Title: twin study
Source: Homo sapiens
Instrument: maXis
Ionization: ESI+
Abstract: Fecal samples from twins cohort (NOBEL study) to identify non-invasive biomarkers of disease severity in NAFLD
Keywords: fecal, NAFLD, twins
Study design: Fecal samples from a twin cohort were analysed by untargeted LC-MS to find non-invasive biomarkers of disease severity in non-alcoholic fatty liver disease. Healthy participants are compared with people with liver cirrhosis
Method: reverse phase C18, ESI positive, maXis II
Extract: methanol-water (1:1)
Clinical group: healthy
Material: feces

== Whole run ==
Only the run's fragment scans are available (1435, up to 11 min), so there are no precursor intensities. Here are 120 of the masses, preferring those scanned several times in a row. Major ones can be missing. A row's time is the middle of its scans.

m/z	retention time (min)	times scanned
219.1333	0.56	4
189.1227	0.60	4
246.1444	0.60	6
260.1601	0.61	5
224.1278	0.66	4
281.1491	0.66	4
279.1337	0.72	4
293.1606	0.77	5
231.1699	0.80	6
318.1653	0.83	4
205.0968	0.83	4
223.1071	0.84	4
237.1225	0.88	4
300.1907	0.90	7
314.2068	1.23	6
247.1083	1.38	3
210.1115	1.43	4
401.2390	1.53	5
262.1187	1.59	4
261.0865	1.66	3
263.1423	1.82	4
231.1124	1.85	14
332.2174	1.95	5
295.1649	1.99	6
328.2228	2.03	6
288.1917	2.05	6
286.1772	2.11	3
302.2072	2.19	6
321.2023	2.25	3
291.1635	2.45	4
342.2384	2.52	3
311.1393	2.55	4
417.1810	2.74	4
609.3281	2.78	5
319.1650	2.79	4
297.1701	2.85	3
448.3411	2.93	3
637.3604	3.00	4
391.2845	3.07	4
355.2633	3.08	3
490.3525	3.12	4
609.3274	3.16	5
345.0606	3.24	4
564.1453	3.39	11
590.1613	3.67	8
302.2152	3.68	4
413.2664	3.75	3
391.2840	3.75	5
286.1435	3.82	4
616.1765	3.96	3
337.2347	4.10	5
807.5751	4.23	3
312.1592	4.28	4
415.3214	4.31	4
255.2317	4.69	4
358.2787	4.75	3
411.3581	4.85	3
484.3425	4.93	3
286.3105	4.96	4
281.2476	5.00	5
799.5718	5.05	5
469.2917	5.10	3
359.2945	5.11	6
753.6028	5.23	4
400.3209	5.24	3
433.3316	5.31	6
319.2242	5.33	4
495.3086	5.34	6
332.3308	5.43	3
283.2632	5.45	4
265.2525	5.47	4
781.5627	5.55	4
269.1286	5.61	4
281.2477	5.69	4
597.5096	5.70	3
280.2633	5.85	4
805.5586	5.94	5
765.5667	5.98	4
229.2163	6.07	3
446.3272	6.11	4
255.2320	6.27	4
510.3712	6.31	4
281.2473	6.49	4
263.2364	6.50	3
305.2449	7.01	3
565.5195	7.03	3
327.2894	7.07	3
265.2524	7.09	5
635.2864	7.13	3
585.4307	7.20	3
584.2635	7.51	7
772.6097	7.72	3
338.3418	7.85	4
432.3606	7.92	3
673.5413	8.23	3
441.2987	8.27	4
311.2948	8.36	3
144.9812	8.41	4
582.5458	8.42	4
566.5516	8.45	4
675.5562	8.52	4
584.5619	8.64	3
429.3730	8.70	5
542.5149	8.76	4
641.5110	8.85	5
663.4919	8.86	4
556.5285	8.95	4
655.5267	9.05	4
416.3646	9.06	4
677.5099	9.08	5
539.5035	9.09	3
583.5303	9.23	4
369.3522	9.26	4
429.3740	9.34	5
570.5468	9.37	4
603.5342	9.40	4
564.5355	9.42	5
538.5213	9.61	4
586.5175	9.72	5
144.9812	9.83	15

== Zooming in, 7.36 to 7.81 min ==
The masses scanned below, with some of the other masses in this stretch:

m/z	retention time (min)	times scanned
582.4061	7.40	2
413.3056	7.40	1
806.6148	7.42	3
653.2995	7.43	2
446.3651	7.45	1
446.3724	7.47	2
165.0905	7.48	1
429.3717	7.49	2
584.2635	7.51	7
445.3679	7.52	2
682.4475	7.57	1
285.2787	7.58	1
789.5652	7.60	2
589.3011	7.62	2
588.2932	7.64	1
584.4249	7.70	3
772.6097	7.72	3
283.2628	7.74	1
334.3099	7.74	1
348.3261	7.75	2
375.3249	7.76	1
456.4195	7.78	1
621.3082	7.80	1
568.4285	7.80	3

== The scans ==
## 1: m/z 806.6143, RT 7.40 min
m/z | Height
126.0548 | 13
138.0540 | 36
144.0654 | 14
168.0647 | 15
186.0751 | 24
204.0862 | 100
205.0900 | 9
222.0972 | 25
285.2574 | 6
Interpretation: Small ions: 144.0654 C6H10NO3+, 126.0548 C6H8NO2+.

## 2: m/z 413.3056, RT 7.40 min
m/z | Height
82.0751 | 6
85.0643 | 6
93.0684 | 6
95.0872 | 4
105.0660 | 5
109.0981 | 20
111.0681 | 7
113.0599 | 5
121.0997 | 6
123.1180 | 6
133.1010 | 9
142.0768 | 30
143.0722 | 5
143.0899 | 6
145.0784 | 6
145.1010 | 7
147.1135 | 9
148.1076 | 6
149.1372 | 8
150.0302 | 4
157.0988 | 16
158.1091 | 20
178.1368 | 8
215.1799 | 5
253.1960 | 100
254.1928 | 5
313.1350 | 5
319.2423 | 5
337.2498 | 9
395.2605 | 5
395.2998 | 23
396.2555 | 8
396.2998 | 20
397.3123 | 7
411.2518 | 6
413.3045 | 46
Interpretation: C27H41O3+; most likely C27H40O3 as [M+H]+. No structure assigned.

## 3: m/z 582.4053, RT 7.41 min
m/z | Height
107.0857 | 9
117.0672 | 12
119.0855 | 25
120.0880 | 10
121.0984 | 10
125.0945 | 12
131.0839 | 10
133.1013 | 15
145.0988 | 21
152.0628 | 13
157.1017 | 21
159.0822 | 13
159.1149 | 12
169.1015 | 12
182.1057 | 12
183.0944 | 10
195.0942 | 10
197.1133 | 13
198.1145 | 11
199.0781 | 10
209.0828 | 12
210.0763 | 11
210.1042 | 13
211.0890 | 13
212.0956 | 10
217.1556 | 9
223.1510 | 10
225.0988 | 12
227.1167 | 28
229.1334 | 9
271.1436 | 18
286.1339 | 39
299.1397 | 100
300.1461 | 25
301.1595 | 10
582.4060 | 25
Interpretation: Small ions: 133.1013 C10H13+, 119.0855 C9H11+, 107.0857 C8H11+.

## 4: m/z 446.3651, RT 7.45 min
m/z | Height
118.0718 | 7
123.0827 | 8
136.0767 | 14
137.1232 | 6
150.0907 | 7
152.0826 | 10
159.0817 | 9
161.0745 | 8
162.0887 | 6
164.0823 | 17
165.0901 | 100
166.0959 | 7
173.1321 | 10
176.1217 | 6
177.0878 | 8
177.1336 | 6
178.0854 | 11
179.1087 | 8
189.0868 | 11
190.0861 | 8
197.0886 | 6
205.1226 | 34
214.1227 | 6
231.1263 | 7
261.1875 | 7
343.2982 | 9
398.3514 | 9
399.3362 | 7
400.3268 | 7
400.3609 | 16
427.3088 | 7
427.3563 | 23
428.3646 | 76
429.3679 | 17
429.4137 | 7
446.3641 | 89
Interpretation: Small ions: 173.1321 C13H17+, 150.0907 C9H12NO+.

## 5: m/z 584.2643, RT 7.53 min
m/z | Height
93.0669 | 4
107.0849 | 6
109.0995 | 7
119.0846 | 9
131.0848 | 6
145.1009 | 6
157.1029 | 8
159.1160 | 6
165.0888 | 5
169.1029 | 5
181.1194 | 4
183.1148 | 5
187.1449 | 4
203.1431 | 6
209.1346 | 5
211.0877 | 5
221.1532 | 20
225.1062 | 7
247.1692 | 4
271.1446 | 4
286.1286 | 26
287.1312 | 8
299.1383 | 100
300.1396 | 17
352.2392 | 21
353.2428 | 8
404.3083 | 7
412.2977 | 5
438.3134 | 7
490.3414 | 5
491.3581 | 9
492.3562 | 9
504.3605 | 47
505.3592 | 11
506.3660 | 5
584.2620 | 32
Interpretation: Best ion formula, uncertain: C30H39ClN5O5+. A better scan would help confirm this. Estimated probability 0.70.
Peaks:
- 107.0849 C8H11+
- 119.0846 C9H11+
- 131.0848 C10H11+
- 145.1009 C11H13+
- 159.1160 C12H15+
- 165.0888 C5H14ClN4+
- 203.1431 C14H19O+
- 211.0877 C12H16ClO+
- 221.1532 C14H21O2+
- 247.1692 C16H23O2+
- 271.1446 C15H24ClO2+
- 286.1286 C14H16N5O2+
- 584.2620 precursor

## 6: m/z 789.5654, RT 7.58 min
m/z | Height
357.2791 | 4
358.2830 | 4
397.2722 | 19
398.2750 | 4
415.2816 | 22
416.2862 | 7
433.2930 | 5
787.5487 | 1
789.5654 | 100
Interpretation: [M+Na]+ of C48H78O7; probably CC(CCC(=O)O)C1CCC2C3C(O)CC4CC(OC(=O)CCC(C)C5CCC6C7CCC8CC(O)CCC8(C)C7CC(O)C56C)CCC4(C)C3CCC12C or a near isomer. Estimated probability 0.82.
Peaks:
- 357.2791 C24H37O2+
- 397.2722 C26H37O3+
- 433.2930 C26H41O5+
- 789.5654 precursor
Ranked candidates for C48H78O7 [M+Na]+:
- CC(CCC(=O)O)C1CCC2C3C(O)CC4CC(OC(=O)CCC(C)C5CCC6C7CCC8CC(O)CCC8(C)C7CC(O)C56C)CCC4(C)C3CCC12C, p=18%
- CC(CCC(=O)OC1CCC2(C)C(CCC3C2CC(O)C2(C)C(C(C)CCC(=O)O)CCC32)C1)C1CCC2C3CCC4CC(O)CCC4(C)C3CC(O)C12C, p=10%
- CC(CCC(=O)OC1CCC2(C)C(C1)CC(O)C1C2CCC2(C)C(C(C)CCC(=O)O)CCC12)C1CCC2C3C(O)CC4CC(O)CCC4(C)C3CCC12C, p=7%
- CC(CCC(=O)OC1CC2CC(O)CCC2(C)C2CCC3(C)C(C(C)CCC(=O)O)CCC3C12)C1CCC2C3C(O)CC4CC(O)CCC4(C)C3CCC12C, p=4%
- CC(CCC(=O)OC1CCC2(C)C(CCC3C2CC(O)C2(C)C(C(C)CCC(=O)O)CCC32)C1)C1CCC2C3C(O)CC4CC(O)CCC4(C)C3CCC12C, p=3%
- something else, p=58%

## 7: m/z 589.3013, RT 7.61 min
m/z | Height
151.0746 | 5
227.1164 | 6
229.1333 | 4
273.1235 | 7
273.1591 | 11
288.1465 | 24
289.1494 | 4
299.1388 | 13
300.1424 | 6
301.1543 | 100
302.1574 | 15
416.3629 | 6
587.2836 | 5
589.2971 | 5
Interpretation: C33H41N4O6+; most likely C33H40N4O6 as [M+H]+. No structure assigned. Estimated probability 0.73.
Peaks:
- 151.0746 C9H11O2+
- 227.1164 C14H15N2O+
- 229.1333 C14H17N2O+
- 273.1235 C15H17N2O3+
- 273.1591 C16H21N2O2+
- 288.1465 C16H20N2O3+•
- 299.1388 C17H19N2O3+
- 301.1543 C17H21N2O3+
- 589.2971 precursor
Ranked candidates for C33H40N4O6 [M+H]+:
- CCC1=C(C)C(=Cc2[nH]c(Cc3[nH]c(C=C4NC(=O)C(CC)=C4C)c(C)c3CCC(=O)O)c(CCC(=O)O)c2C)NC1=O, p=25%
- CCC1=C(C)C(=Cc2[nH]c(Cc3[nH]c(C=C4NC(=O)C(C)=C4CC)c(C)c3CCC(=O)O)c(CCC(=O)O)c2C)NC1=O, p=20%
- CCC1=C(C)C(=O)N=C1Cc1[nH]c(Cc2[nH]c(CC3=NC(=O)C(C)=C3CC)c(C)c2CCC(=O)O)c(CCC(=O)O)c1C, p=6%
- CCC1=C(C)C(=O)NC1=Cc1[nH]c(Cc2[nH]c(CC3=NC(=O)C(C)=C3CC)c(CCC(=O)O)c2C)c(C)c1CCC(=O)O, p=4%
- something else, p=45%

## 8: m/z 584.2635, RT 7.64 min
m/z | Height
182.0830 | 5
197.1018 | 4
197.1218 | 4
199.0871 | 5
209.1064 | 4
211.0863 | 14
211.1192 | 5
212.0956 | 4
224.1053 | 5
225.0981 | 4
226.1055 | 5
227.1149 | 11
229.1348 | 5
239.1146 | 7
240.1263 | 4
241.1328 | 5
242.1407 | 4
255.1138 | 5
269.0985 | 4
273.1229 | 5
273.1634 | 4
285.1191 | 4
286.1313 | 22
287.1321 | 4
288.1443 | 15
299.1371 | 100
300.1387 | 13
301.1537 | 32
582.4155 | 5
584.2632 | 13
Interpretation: Best ion formula, uncertain: C30H39ClN5O5+. A better scan would help confirm this. Estimated probability 0.71.
Peaks:
- 197.1018 C8H13N4O2+
- 199.0871 C11H16ClO+
- 209.1064 C14H13N2+
- 211.0863 C13H11N2O+
- 211.1192 C8H20ClN2O2+
- 224.1053 C15H14NO+
- 225.0981 C9H13N4O3+
- 226.1055 C6H17ClN5O2+
- 227.1149 C8H20ClN2O3+
- 229.1348 C13H22ClO+
- 239.1146 C9H20ClN2O3+
- 241.1328 C15H17N2O+
- 242.1407 C12H21ClN3+
- 255.1138 C14H20ClO2+
- 273.1634 C21H21+
- 286.1313 C13H21ClN3O2+
- 288.1443 C14H18N5O2+
- 299.1371 C17H19N2O3+
- 301.1537 C17H21N2O3+
- 584.2632 precursor

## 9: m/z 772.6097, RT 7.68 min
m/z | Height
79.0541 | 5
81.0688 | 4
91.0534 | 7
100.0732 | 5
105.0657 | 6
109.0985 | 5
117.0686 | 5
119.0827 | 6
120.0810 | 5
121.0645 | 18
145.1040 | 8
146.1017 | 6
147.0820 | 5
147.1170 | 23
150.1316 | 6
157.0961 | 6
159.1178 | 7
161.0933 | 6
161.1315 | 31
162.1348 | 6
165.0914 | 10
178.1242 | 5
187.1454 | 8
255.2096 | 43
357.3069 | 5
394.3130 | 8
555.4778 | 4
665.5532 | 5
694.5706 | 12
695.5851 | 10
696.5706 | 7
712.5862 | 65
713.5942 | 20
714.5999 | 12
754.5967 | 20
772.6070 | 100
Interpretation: Neutral losses: H2O to 754.5967, C2H4O2 to 712.5862. Small ions: 161.1315 C12H17+, 121.0645 C8H9O+, 120.0810 C8H10N+, 105.0657 C3H9N2O2+, 91.0534 C7H7+, 81.0688 C6H9+, 79.0541 C6H7+.

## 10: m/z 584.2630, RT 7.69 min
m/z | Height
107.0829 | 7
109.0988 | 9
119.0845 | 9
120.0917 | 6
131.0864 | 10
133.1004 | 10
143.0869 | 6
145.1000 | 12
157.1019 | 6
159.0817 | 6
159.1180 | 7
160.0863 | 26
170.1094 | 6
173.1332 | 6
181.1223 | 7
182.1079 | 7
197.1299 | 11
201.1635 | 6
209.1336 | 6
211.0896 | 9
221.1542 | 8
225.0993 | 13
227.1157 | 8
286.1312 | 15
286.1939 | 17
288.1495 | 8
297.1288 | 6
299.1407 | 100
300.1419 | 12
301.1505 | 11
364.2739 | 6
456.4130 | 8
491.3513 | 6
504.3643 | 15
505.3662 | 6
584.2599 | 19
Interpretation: Small ions: 160.0863 C9H10N3+, 145.1000 C11H13+, 133.1004 C10H13+, 119.0845 C9H11+.

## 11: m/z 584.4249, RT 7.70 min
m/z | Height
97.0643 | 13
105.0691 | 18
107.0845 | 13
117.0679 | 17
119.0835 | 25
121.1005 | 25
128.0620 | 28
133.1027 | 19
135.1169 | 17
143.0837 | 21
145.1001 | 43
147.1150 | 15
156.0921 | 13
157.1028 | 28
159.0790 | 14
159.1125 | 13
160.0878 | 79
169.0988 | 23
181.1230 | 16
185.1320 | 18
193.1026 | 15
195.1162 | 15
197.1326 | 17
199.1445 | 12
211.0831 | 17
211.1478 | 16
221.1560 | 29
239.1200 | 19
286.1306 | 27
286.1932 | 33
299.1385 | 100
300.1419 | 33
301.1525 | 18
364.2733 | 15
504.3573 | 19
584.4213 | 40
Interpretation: Small ions: 159.1125 C7H15N2O2+, 145.1001 C11H13+, 135.1169 C10H15+, 121.1005 C9H13+, 107.0845 C8H11+, 105.0691 C8H9+, 97.0643 C6H9O+.

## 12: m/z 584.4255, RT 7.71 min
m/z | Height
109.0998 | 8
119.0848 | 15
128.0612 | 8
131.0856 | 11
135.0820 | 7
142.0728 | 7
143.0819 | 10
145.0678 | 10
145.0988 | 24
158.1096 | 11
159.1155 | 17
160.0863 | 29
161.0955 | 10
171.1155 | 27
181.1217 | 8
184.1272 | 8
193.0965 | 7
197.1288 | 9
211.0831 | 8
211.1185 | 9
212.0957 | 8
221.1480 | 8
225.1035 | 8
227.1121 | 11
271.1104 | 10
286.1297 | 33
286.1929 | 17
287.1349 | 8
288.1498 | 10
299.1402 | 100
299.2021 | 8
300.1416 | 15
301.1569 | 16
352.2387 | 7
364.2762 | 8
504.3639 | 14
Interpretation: Small ions: 171.1155 C13H15+, 160.0863 C9H10N3+, 159.1155 C12H15+, 131.0856 C10H11+, 119.0848 C9H11+.

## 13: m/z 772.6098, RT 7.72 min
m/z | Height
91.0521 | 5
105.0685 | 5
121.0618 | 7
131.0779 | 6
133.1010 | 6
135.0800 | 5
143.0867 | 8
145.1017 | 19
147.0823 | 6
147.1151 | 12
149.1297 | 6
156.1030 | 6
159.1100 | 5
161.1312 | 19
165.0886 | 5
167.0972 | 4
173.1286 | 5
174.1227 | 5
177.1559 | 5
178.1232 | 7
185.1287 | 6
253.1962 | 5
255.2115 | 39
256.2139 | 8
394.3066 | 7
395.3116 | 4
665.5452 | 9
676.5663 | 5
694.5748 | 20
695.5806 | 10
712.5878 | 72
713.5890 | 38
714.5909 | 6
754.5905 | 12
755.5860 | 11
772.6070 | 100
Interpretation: Neutral losses: C2H4O2 to 712.5878. Small ions: 174.1227 C7H16N3O2+, 161.1312 C12H17+, 135.0800 C9H11O+, 133.1010 C10H13+.

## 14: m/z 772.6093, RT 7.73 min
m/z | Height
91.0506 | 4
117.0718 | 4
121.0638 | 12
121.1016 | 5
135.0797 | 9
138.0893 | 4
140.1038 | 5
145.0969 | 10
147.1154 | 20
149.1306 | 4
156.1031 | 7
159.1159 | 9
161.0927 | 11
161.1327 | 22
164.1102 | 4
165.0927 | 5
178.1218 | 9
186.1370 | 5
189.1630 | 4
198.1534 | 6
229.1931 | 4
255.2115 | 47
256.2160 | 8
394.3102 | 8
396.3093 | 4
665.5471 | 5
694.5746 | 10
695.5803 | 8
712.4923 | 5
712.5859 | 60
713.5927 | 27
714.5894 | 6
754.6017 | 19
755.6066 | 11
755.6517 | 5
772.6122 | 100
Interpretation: Neutral losses: C2H4O2 to 712.5859. Small ions: 159.1159 C12H15+, 145.0969 C6H13N2O2+.

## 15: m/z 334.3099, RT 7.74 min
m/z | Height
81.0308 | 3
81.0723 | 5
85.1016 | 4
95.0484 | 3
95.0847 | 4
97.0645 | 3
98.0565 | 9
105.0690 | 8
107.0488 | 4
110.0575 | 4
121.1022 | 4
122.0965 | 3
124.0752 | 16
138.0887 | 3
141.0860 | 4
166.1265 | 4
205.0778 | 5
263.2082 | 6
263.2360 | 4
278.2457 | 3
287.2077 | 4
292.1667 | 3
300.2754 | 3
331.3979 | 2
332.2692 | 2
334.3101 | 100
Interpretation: The ion is C22H40NO+.

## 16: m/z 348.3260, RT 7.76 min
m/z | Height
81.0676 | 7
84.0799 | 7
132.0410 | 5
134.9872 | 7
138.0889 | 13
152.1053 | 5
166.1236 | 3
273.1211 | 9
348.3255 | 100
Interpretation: The ion is C23H42NO+.

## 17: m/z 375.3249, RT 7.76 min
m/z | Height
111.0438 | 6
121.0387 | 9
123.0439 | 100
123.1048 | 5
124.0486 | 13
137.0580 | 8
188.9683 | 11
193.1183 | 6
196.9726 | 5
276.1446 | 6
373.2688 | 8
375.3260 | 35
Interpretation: Small ions: 123.0439 C7H7O2+, 111.0438 C6H7O2+.

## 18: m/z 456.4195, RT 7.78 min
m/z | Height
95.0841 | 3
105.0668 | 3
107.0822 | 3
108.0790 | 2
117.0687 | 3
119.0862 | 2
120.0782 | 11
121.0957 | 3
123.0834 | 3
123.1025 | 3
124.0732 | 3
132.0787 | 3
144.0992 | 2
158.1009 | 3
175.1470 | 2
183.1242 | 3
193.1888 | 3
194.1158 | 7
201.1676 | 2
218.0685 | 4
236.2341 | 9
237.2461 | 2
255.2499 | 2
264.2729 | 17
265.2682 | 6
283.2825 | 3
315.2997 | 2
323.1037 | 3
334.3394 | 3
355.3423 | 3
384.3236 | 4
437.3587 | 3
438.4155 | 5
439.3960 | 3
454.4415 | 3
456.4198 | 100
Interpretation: Best ion formula, uncertain: C31H54NO+. A better scan would help confirm this.

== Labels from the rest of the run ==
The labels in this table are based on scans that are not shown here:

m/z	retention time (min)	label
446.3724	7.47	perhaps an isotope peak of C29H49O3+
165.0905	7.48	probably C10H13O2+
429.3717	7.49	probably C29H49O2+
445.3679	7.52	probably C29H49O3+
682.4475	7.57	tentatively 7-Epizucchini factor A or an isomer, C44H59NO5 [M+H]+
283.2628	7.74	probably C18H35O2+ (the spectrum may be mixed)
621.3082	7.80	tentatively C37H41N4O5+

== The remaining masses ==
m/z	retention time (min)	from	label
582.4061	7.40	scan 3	not assigned
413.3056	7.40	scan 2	probably C27H40O3 [M+H]+
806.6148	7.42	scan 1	not assigned
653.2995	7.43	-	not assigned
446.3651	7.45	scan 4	not assigned
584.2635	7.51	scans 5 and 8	tentatively C30H39ClN5O5+
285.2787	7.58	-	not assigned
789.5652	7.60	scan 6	likely CC(CCC(=O)O)C1CCC2C3C(O)CC4CC(OC(=O)CCC(C)C5CCC6C7CCC8CC(O)CCC8(C)C7CC(O)C56C)CCC4(C)C3CCC12C or an isomer, C48H78O7 [M+Na]+
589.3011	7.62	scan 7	probably C33H40N4O6 [M+H]+
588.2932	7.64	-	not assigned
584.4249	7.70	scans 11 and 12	not assigned
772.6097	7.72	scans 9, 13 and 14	not assigned
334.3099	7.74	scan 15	probably C22H40NO+
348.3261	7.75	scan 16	probably C23H42NO+
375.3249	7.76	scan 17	not assigned
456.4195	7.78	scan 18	tentatively C31H54NO+
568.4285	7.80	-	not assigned